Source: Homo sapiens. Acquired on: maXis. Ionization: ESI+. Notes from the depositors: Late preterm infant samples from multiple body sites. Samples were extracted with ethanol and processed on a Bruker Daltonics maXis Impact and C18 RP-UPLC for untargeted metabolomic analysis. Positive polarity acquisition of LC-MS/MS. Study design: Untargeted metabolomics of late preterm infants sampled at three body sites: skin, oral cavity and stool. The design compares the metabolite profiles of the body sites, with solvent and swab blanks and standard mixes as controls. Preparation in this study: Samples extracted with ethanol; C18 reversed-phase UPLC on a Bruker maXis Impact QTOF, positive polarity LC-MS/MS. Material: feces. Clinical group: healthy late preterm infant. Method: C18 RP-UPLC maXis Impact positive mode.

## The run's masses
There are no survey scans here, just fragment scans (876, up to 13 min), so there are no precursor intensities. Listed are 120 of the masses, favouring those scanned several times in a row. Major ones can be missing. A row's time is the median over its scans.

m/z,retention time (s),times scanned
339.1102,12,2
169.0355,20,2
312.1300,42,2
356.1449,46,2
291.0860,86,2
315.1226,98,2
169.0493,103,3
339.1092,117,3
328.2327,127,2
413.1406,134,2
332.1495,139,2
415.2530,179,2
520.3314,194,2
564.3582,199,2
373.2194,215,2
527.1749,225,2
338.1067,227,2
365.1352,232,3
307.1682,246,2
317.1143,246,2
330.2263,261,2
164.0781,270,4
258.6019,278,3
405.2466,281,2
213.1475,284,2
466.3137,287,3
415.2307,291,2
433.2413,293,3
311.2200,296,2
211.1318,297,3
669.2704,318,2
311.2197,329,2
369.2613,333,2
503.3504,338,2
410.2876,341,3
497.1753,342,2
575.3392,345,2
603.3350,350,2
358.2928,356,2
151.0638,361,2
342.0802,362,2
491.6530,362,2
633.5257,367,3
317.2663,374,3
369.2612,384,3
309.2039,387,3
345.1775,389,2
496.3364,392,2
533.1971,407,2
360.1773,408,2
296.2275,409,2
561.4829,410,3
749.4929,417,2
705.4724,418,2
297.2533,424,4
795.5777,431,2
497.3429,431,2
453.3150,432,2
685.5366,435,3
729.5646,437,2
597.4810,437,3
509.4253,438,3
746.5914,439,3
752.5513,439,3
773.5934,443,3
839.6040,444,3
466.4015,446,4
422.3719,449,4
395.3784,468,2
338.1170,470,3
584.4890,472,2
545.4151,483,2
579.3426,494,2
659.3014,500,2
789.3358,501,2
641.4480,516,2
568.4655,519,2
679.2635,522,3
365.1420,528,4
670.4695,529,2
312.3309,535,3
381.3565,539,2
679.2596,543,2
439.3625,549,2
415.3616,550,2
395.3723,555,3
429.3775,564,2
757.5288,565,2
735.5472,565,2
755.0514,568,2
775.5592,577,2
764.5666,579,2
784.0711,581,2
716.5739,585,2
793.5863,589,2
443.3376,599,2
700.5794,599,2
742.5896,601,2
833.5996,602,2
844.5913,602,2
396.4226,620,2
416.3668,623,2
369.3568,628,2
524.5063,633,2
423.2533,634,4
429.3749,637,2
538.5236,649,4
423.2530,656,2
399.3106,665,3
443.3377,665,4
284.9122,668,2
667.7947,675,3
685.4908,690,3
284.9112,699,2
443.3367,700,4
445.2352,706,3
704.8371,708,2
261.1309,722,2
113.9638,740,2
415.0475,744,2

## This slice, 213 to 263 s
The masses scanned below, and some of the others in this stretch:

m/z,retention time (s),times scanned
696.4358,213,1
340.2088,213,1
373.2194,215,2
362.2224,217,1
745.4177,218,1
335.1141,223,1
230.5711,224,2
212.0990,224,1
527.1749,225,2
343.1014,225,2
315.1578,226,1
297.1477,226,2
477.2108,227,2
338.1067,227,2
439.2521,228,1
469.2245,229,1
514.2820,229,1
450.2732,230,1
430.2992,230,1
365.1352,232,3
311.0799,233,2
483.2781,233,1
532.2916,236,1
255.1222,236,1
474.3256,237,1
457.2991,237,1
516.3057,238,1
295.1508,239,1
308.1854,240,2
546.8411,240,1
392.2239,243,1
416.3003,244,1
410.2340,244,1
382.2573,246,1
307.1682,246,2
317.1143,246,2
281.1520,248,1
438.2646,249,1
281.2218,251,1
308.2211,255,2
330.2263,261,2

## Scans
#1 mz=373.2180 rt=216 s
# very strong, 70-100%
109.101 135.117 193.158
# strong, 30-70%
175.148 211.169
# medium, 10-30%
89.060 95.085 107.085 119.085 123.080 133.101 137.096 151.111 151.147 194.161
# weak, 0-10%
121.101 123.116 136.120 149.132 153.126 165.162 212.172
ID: Ion C19H33O7+, likely [M+H]+ of C19H32O7; structure open. Class: Fatty Acyls.
Fragment ions:
- m/z 211.169 C13H23O2+
- m/z 193.158 C13H21O+
- m/z 175.148 C13H19+
- m/z 165.162 C12H21+
- m/z 153.126 C10H17O+
- m/z 151.147 C11H19+
- m/z 151.111 C10H15O+
- m/z 149.132 C11H17+
- m/z 137.096 C9H13O+
- m/z 135.117 C10H15+
- m/z 133.101 C10H13+
- m/z 123.116 C9H15+
- m/z 123.080 C8H11O+
- m/z 121.101 C9H13+
- m/z 119.085 C9H11+
- m/z 109.101 C8H13+
- m/z 107.085 C8H11+
- m/z 95.085 C7H11+
- m/z 89.060 C4H9O2+
Ranked candidates for C19H32O7 [M+H]+:
- CC1=CC(=O)CC(C)(C)C1CCC(C)OC1OC(CO)C(O)C(O)C1O 0.12
- not listed 0.88

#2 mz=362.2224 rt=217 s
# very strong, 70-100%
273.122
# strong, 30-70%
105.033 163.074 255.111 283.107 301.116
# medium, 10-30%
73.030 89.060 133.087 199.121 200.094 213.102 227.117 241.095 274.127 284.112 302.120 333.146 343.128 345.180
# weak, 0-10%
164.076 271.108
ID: Fragments with one fitting formula: 89.060 C4H9O2+, 73.030 C3H5O2+. No formula scored well. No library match.

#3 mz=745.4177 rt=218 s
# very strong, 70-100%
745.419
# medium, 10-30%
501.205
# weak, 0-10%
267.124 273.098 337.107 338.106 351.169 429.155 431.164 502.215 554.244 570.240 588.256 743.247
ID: Best ion formula, uncertain: C32H66NaO17+. This ion alone may not settle the call.

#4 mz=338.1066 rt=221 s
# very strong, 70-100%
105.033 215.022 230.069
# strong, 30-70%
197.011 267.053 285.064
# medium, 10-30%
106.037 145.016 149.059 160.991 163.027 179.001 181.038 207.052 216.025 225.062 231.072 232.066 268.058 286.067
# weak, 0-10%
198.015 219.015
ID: Best ion formula, uncertain: C18H18NaO5+. What was isolated is the M+1 isotope of that ion.

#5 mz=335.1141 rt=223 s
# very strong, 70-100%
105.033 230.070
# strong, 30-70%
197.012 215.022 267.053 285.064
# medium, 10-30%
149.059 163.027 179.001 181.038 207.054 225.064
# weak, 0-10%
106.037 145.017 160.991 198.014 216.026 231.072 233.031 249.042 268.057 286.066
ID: Likely metal adduct ion.

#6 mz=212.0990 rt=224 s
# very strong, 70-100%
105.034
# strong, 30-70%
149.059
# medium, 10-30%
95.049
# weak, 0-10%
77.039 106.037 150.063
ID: [M+H]+ of C11H14O4, probably 2-(2-Hydroxyethoxy)ethyl benzoate, O=C(OCCOCCO)c1ccccc1. Class: Benzene and substituted derivatives. What was isolated is the M+1 isotope of that ion.

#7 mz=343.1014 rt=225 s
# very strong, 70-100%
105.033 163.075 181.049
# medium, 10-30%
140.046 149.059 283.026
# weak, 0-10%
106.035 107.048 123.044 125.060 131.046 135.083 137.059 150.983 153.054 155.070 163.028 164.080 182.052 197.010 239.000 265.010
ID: [M+H-H2O]+ of C15H20O10; a weak lead is COc1cc(C(=O)OCC2OC(O)C(O)C(O)C2O)cc(OC)c1O or something close to it. A better scan would help confirm this.
Fragment ions:
- m/z 197.010 C8H5O6+
- m/z 181.049 C9H9O4+
- m/z 163.075 C10H11O2+
- m/z 155.070 C8H11O3+
- m/z 153.054 C8H9O3+
- m/z 149.059 C9H9O2+
- m/z 137.059 C8H9O2+
- m/z 125.060 C7H9O2+
- m/z 123.044 C7H7O2+
- m/z 107.048 C7H7O+
- m/z 105.033 C7H5O+
Ranked candidates for C15H20O10 [M+H-H2O]+:
- COc1cc(C(=O)OCC2OC(O)C(O)C(O)C2O)cc(OC)c1O 0.24
- Benzoic acid + 1O, 2MeO, O-Hex, COc1cc(C(=O)OC2OC(CO)C(O)C(O)C2O)cc(OC)c1O 0.07
- COc1cc(C(=O)OC2C(O)OC(CO)C(O)C2O)cc(OC)c1O 0.04
- COc1cc(C(=O)OC2C(O)C(O)OC(CO)C2O)cc(OC)c1O (in silico) 0.03
- not listed 0.62

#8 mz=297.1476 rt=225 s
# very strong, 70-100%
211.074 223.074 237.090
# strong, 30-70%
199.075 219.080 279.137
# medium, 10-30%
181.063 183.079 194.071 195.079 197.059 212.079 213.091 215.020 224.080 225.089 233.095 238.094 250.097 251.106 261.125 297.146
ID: Ion C19H21O3+, likely [M+H]+ of C19H20O3; structure open.
Fragment ions:
- m/z 297.146 precursor
- m/z 279.137 C19H19O2+ loss of H2O
- m/z 261.125 C19H17O+ loss of 2 H2O
- m/z 251.106 C17H15O2+ loss of C2H6O
- m/z 237.090 C16H13O2+ loss of C3H8O
- m/z 233.095 C17H13O+
- m/z 225.089 C15H13O2+ loss of C4H8O
- m/z 223.074 C15H11O2+ loss of C4H10O
- m/z 219.080 C16H11O+
- m/z 213.091 C14H13O2+ loss of C5H8O
- m/z 211.074 C14H11O2+ loss of C5H10O
- m/z 199.075 C13H11O2+ loss of C6H10O
- m/z 197.059 C13H9O2+
- m/z 195.079 C14H11O+
- m/z 183.079 C13H11O+
- m/z 181.063 C13H9O+

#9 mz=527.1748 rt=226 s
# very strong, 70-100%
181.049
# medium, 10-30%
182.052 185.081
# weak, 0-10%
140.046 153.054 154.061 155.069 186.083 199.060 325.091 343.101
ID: [M+H]+ of C24H30O13; a weak lead is COc1cc(C(=O)OCC2OC(Oc3cc(OC)c(OC)c(OC)c3)C(O)C(O)C2O)cc(OC)c1O or something close to it.
Fragment ions:
- m/z 325.091 C15H17O8+
- m/z 199.060 C9H11O5+
- m/z 185.081 C9H13O4+
- m/z 181.049 C9H9O4+
- m/z 153.054 C8H9O3+
Ranked candidates for C24H30O13 [M+H]+:
- COc1cc(C(=O)OCC2OC(Oc3cc(OC)c(OC)c(OC)c3)C(O)C(O)C2O)cc(OC)c1O 0.12
- COc1cc(OC)c(OC2OC(COC(=O)c3cc(OC)c(O)c(OC)c3)C(O)C(O)C2O)c(OC)c1 (in silico) 0.04
- not listed 0.84

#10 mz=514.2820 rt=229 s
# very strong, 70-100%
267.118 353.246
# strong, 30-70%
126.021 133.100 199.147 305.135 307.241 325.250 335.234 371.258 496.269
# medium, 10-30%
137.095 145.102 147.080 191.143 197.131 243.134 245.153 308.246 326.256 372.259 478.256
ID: [M+H]+ of C26H43NO7S; a weak lead is CC(CCC(=O)NCCS(=O)(=O)O)C1CCC2C3C(O)CC4CC(O)CCC4(C)C3CC(=O)C12C or something close to it. Class: Steroids and steroid derivatives.
Fragment ions:
- m/z 496.269 C26H42NO6S+ loss of H2O
- m/z 478.256 C26H40NO5S+ loss of 2 H2O
- m/z 372.259 C20H38NO3S+
- m/z 335.234 C24H31O+
- m/z 325.250 C23H33O+
- m/z 305.135 C17H21O5+
- m/z 245.153 C16H21O2+
- m/z 199.147 C15H19+
- m/z 197.131 C15H17+
- m/z 191.143 C13H19O+
- m/z 147.080 C10H11O+
- m/z 145.102 C11H13+
- m/z 137.095 C9H13O+
- m/z 133.100 C10H13+
- m/z 126.021 C2H8NO3S+
Ranked candidates for C26H43NO7S [M+H]+:
- CC(CCC(=O)NCCS(=O)(=O)O)C1CCC2C3C(O)CC4CC(O)CCC4(C)C3CC(=O)C12C 0.40
- not listed 0.60

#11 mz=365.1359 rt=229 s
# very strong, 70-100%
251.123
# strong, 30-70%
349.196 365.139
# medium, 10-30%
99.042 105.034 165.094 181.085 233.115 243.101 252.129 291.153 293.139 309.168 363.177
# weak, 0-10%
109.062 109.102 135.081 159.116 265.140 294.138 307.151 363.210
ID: Composition C20H22NaO5+; not identified further. This ion alone may not settle the call.

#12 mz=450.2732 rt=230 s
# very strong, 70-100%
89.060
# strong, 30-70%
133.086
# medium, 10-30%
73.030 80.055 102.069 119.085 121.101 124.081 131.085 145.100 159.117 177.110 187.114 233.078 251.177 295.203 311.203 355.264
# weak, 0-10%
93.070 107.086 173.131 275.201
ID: Fragments with one fitting formula: 107.086 C8H11+, 93.070 C7H9+, 89.060 C4H9O2+, 73.030 C3H5O2+. No formula scored well. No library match.

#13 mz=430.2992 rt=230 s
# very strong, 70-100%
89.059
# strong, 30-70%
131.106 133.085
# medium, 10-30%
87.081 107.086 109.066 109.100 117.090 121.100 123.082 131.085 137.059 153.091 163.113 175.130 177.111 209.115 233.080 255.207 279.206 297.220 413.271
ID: Ion C19H44NO9+, likely [M+NH4]+ of C19H40O9; structure open. Class: Organooxygen compounds. A better scan would help confirm this.
Fragment ions:
- m/z 413.271 C19H41O9+ loss of NH3
- m/z 209.115 C12H17O3+
- m/z 177.111 C8H17O4+
- m/z 163.113 C11H15O+
- m/z 153.091 C9H13O2+
- m/z 137.059 C8H9O2+
- m/z 133.085 C6H13O3+
- m/z 131.106 C7H15O2+
- m/z 131.085 C10H11+
- m/z 121.100 C9H13+
- m/z 117.090 C6H13O2+
- m/z 109.100 C8H13+
- m/z 109.066 C7H9O+
- m/z 107.086 C8H11+
- m/z 89.059 C4H9O2+
- m/z 87.081 C5H11O+
Ranked candidates for C19H40O9 [M+NH4]+:
- CC(CO)OCC(C)OCC(C)OCCOCCOCCOCCOCCO (in silico) 0.12
- CCCOCCOCCOCCOCCOCCOCCOCCOCCO 0.05
- CC(C)OCCOCCOCCOCCOCCOCCOCCOCCO 0.03
- not listed 0.80

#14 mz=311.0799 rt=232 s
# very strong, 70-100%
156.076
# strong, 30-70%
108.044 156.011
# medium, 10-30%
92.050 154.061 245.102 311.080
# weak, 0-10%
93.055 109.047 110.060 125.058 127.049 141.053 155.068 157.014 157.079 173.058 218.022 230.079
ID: [M+H]+ of C12H14N4O4S, probably Sulfadimethoxine, COc1cc(NS(=O)(=O)c2ccc(N)cc2)nc(OC)n1. Class: Benzene and substituted derivatives.
Fragment ions:
- m/z 311.080 precursor
- m/z 245.102 C12H13N4O2+ loss of H2O2S
- m/z 218.022 C6H8N3O4S+ (*S(=O)(=O)Nc1cc(OC)nc(OC)n1)
- m/z 156.076 C6H10N3O2+ (*Nc1cc(OC)nc(OC)n1)
- m/z 156.011 C6H6NO2S+ (*S(=O)(=O)c1ccc(N)cc1)
- m/z 154.061 C6H8N3O2+ (*Nc1cc(OC)nc(OC)n1)
- m/z 108.044 C6H6NO+
- m/z 92.050 C6H6N+ (*c1ccc(N)cc1)
Ranked candidates for C12H14N4O4S [M+H]+:
- Sulfadimethoxine, COc1cc(NS(=O)(=O)c2ccc(N)cc2)nc(OC)n1 0.79
- sulphamoprine, COc1cc(OC)nc(NS(=O)(=O)c2ccc(N)cc2)n1 0.09
- Sulfadoxine, COc1ncnc(NS(=O)(=O)c2ccc(N)cc2)c1OC 0.05
- not listed 0.07

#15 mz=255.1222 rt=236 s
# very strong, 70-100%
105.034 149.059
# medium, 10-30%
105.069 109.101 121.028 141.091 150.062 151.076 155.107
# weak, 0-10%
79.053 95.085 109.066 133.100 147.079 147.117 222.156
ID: [M+H]+ of C13H18O5, probably 2-[2-(2-hydroxyethoxy)ethoxy]ethyl benzoate, O=C(OCCOCCOCCO)c1ccccc1. Class: Benzene and substituted derivatives.
Fragment ions:
- m/z 155.107 C9H15O2+
- m/z 151.076 C9H11O2+ (*CCOC(=O)c1ccccc1)
- m/z 149.059 C9H9O2+ (*CCOC(=O)c1ccccc1)
- m/z 147.117 C11H15+
- m/z 147.079 C10H11O+
- m/z 141.091 C8H13O2+
- m/z 133.100 C10H13+
- m/z 121.028 C7H5O2+ (*OC(=O)c1ccccc1)
- m/z 109.101 C8H13+
- m/z 109.066 C7H9O+
- m/z 105.069 C8H9+
- m/z 105.034 C7H5O+ benzoyl
- m/z 95.085 C7H11+
- m/z 79.053 C6H7+ (*c1ccccc1)
Ranked candidates for C13H18O5 [M+H]+:
- 2-[2-(2-hydroxyethoxy)ethoxy]ethyl benzoate, O=C(OCCOCCOCCO)c1ccccc1 0.75
- not listed 0.25

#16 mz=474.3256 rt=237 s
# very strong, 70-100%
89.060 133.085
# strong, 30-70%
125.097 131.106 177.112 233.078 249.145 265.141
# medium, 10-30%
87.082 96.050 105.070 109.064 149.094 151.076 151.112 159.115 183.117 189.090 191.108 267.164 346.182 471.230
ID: Ion C21H48NO10+, likely [M+NH4]+ of C21H44O10; structure open. Class: Organooxygen compounds. A better scan would help confirm this.
Fragment ions:
- m/z 191.108 C12H15O2+
- m/z 189.090 C12H13O2+
- m/z 183.117 C14H15+
- m/z 177.112 C8H17O4+
- m/z 159.115 C12H15+
- m/z 151.112 C10H15O+
- m/z 151.076 C9H11O2+
- m/z 149.094 C10H13O+
- m/z 133.085 C6H13O3+
- m/z 131.106 C7H15O2+
- m/z 125.097 C8H13O+
- m/z 109.064 C7H9O+
- m/z 105.070 C8H9+
- m/z 89.060 C4H9O2+
- m/z 87.082 C5H11O+
Ranked candidates for C21H44O10 [M+NH4]+:
- CCCOCCOCCOCCOCCOCCOCCOCCOCCOCCO 0.28
- CC(C)OCCOCCOCCOCCOCCOCCOCCOCCOCCO 0.19
- CCCC(O)COCCOCCOCCOCCOCCOCCOCCOCCO 0.03
- not listed 0.50

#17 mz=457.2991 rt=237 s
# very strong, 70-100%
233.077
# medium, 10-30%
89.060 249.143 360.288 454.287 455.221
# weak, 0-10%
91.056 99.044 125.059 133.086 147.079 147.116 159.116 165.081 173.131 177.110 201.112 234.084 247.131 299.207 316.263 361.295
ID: Elutes with scan 16, and together they fit one molecule, C21H44O10, as [M+NH4]+ there and [M+H]+ here. So this ion is probably C21H45O10+.

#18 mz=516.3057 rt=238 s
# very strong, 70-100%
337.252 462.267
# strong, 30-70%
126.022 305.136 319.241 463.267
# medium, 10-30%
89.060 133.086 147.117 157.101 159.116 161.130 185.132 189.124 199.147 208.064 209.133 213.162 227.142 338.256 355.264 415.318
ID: Fragments with one fitting formula: 89.060 C4H9O2+. No formula scored well. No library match.

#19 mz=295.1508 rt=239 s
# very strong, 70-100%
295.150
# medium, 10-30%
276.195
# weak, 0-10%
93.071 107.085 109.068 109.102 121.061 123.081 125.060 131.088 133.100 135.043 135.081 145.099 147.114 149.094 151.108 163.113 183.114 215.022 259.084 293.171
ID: Best ion formula, uncertain: C16H23O5+.

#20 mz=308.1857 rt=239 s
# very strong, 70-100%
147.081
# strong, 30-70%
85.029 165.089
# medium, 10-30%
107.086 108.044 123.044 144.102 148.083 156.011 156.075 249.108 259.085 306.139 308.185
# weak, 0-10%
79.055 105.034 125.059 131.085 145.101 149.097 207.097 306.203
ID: Best ion formula, uncertain: C17H26NO4+. A better scan would help confirm this.
Fragment ions:
- m/z 308.185 precursor
- m/z 165.089 C10H13O2+
- m/z 149.097 C10H13O+
- m/z 147.081 C10H11O+
- m/z 145.101 C11H13+
- m/z 144.102 C7H14NO2+
- m/z 131.085 C10H11+
- m/z 125.059 C7H9O2+
- m/z 123.044 C7H7O2+
- m/z 108.044 C6H6NO+
- m/z 107.086 C8H11+
- m/z 105.034 C7H5O+
- m/z 85.029 C4H5O2+
- m/z 79.055 C6H7+

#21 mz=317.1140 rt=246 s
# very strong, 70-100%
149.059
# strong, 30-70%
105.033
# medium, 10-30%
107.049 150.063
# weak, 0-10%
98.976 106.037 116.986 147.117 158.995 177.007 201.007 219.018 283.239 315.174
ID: Ion C15H22ClO5+, likely [M+H]+ of C15H21ClO5; structure open.
Fragment ions:
- m/z 149.059 C9H9O2+
- m/z 107.049 C7H7O+
- m/z 105.033 C7H5O+
Ranked candidates for C15H21ClO5 [M+H]+:
- 2-[2-[2-(2-chloroethoxy)ethoxy]ethoxy]ethyl benzoate, O=C(OCCOCCOCCOCCCl)c1ccccc1 (in silico) 0.13
- not listed 0.87

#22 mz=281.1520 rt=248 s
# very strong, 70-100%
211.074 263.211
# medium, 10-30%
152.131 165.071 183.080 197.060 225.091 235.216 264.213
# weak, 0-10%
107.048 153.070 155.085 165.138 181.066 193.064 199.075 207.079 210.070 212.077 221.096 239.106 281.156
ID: Composition C19H21O2+; not identified further. A better scan would help confirm this.

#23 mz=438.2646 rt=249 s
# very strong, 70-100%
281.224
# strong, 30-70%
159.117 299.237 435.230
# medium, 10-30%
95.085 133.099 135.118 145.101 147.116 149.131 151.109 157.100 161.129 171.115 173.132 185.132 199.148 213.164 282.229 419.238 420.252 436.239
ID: Ion C24H40NO4S+, likely [M+H]+ of C24H39NO4S; structure open. Class: Steroids and steroid derivatives.
Fragment ions:
- m/z 420.252 C24H38NO3S+ loss of H2O
- m/z 281.224 C21H29+
- m/z 213.164 C16H21+
- m/z 199.148 C15H19+
- m/z 185.132 C14H17+
- m/z 173.132 C13H17+
- m/z 171.115 C13H15+
- m/z 159.117 C12H15+
- m/z 157.100 C12H13+
- m/z 149.131 C11H17+
- m/z 147.116 C11H15+
- m/z 145.101 C11H13+
- m/z 135.118 C10H15+
- m/z 95.085 C7H11+

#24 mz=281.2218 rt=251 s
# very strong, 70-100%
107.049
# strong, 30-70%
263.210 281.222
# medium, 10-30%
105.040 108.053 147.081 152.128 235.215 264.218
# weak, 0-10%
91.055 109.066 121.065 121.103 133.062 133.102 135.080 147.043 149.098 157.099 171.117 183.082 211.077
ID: Ion C16H29N2O2+, likely [M+H]+ of C16H28N2O2; structure open. A better scan would help confirm this.
Fragment ions:
- m/z 281.222 precursor
- m/z 263.210 C16H27N2O+ loss of H2O
- m/z 235.215 C15H27N2+ loss of CH2O2
- m/z 171.117 C13H15+
- m/z 157.099 C7H13N2O2+
- m/z 147.081 C10H11O+
- m/z 147.043 C9H7O2+
- m/z 135.080 C9H11O+
- m/z 133.102 C10H13+
- m/z 121.065 C8H9O+
- m/z 109.066 C7H9O+
- m/z 107.049 C7H7O+
- m/z 91.055 C7H7+

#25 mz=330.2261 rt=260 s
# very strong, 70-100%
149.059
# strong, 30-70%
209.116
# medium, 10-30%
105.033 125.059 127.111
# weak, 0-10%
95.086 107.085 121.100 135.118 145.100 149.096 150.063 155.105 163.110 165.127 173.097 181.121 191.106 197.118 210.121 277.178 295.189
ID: Ion C17H32NO5+, likely [M+NH4]+ of C17H28O5; structure open. A better scan would help confirm this.
Fragment ions:
- m/z 295.189 C17H27O4+ loss of H2O + NH3
- m/z 277.178 C17H25O3+ loss of 2 H2O + NH3
- m/z 181.121 C11H17O2+
- m/z 163.110 C11H15O+
- m/z 155.105 C9H15O2+
- m/z 149.059 C9H9O2+
- m/z 127.111 C8H15O+
- m/z 125.059 C7H9O2+
- m/z 121.100 C9H13+
- m/z 105.033 C7H5O+

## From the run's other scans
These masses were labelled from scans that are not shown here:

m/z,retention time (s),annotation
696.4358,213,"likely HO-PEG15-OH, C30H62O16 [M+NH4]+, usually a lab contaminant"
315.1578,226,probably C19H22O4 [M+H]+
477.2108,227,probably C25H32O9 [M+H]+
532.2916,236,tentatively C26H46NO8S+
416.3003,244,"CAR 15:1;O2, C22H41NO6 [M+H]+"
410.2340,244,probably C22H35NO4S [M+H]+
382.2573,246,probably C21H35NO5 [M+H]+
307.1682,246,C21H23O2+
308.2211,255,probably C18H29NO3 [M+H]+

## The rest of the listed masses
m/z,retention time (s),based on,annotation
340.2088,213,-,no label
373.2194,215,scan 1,probably C19H32O7 [M+H]+
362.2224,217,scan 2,no label
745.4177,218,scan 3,tentatively C32H66NaO17+
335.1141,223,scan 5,probably a metal adduct ion
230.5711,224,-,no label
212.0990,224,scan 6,perhaps an isotope peak of C11H15O4+
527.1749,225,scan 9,"tentatively COc1cc(C(=O)OCC2OC(Oc3cc(OC)c(OC)c(OC)c3)C(O)C(O)C2O)cc(OC)c1O or an isomer, C24H30O13 [M+H]+"
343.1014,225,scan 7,"tentatively COc1cc(C(=O)OCC2OC(O)C(O)C(O)C2O)cc(OC)c1O or an isomer, C15H20O10 [M+H-H2O]+"
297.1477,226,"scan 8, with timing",probably [M+H-H2O]+ of the molecule that gives 315.1578 (C19H22O4)
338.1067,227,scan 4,perhaps an isotope peak of C18H18NaO5+
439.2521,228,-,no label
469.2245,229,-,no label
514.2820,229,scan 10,"tentatively CC(CCC(=O)NCCS(=O)(=O)O)C1CCC2C3C(O)CC4CC(O)CCC4(C)C3CC(=O)C12C or an isomer, C26H43NO7S [M+H]+"
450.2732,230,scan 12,no label
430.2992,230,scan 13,probably C19H40O9 [M+NH4]+
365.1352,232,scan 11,probably C20H22NaO5+
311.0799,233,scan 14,"likely Sulfadimethoxine, C12H14N4O4S [M+H]+, often an added standard"
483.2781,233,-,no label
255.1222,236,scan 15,"likely 2-[2-(2-hydroxyethoxy)ethoxy]ethyl benzoate, C13H18O5 [M+H]+, usually a lab contaminant"
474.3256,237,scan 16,probably C21H44O10 [M+NH4]+
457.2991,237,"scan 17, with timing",probably [M+H]+ of the molecule that gives 474.3256 (C21H44O10)
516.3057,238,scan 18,no label
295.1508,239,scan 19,tentatively C16H23O5+
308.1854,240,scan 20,tentatively C17H26NO4+
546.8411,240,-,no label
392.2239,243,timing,probably [M+H-H2O]+ of the molecule that gives 410.2340 (C22H35NO4S)
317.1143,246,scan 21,probably C15H21ClO5 [M+H]+
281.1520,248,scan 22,probably C19H21O2+
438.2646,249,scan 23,probably C24H39NO4S [M+H]+
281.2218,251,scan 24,probably C16H28N2O2 [M+H]+
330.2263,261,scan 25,probably C17H28O5 [M+NH4]+

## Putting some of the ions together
- At 226 s, 2 masses probably come from one molecule, C19H22O4: 315.1578 [M+H]+ and 297.1477 [M+H-H2O]+.
- At 237 s, 2 masses probably come from one molecule, C21H44O10: 474.3256 [M+NH4]+ and 457.2991 [M+H]+.
- At 244 s, 2 masses probably come from one molecule, C22H35NO4S: 410.2340 [M+H]+ and 392.2239 [M+H-H2O]+.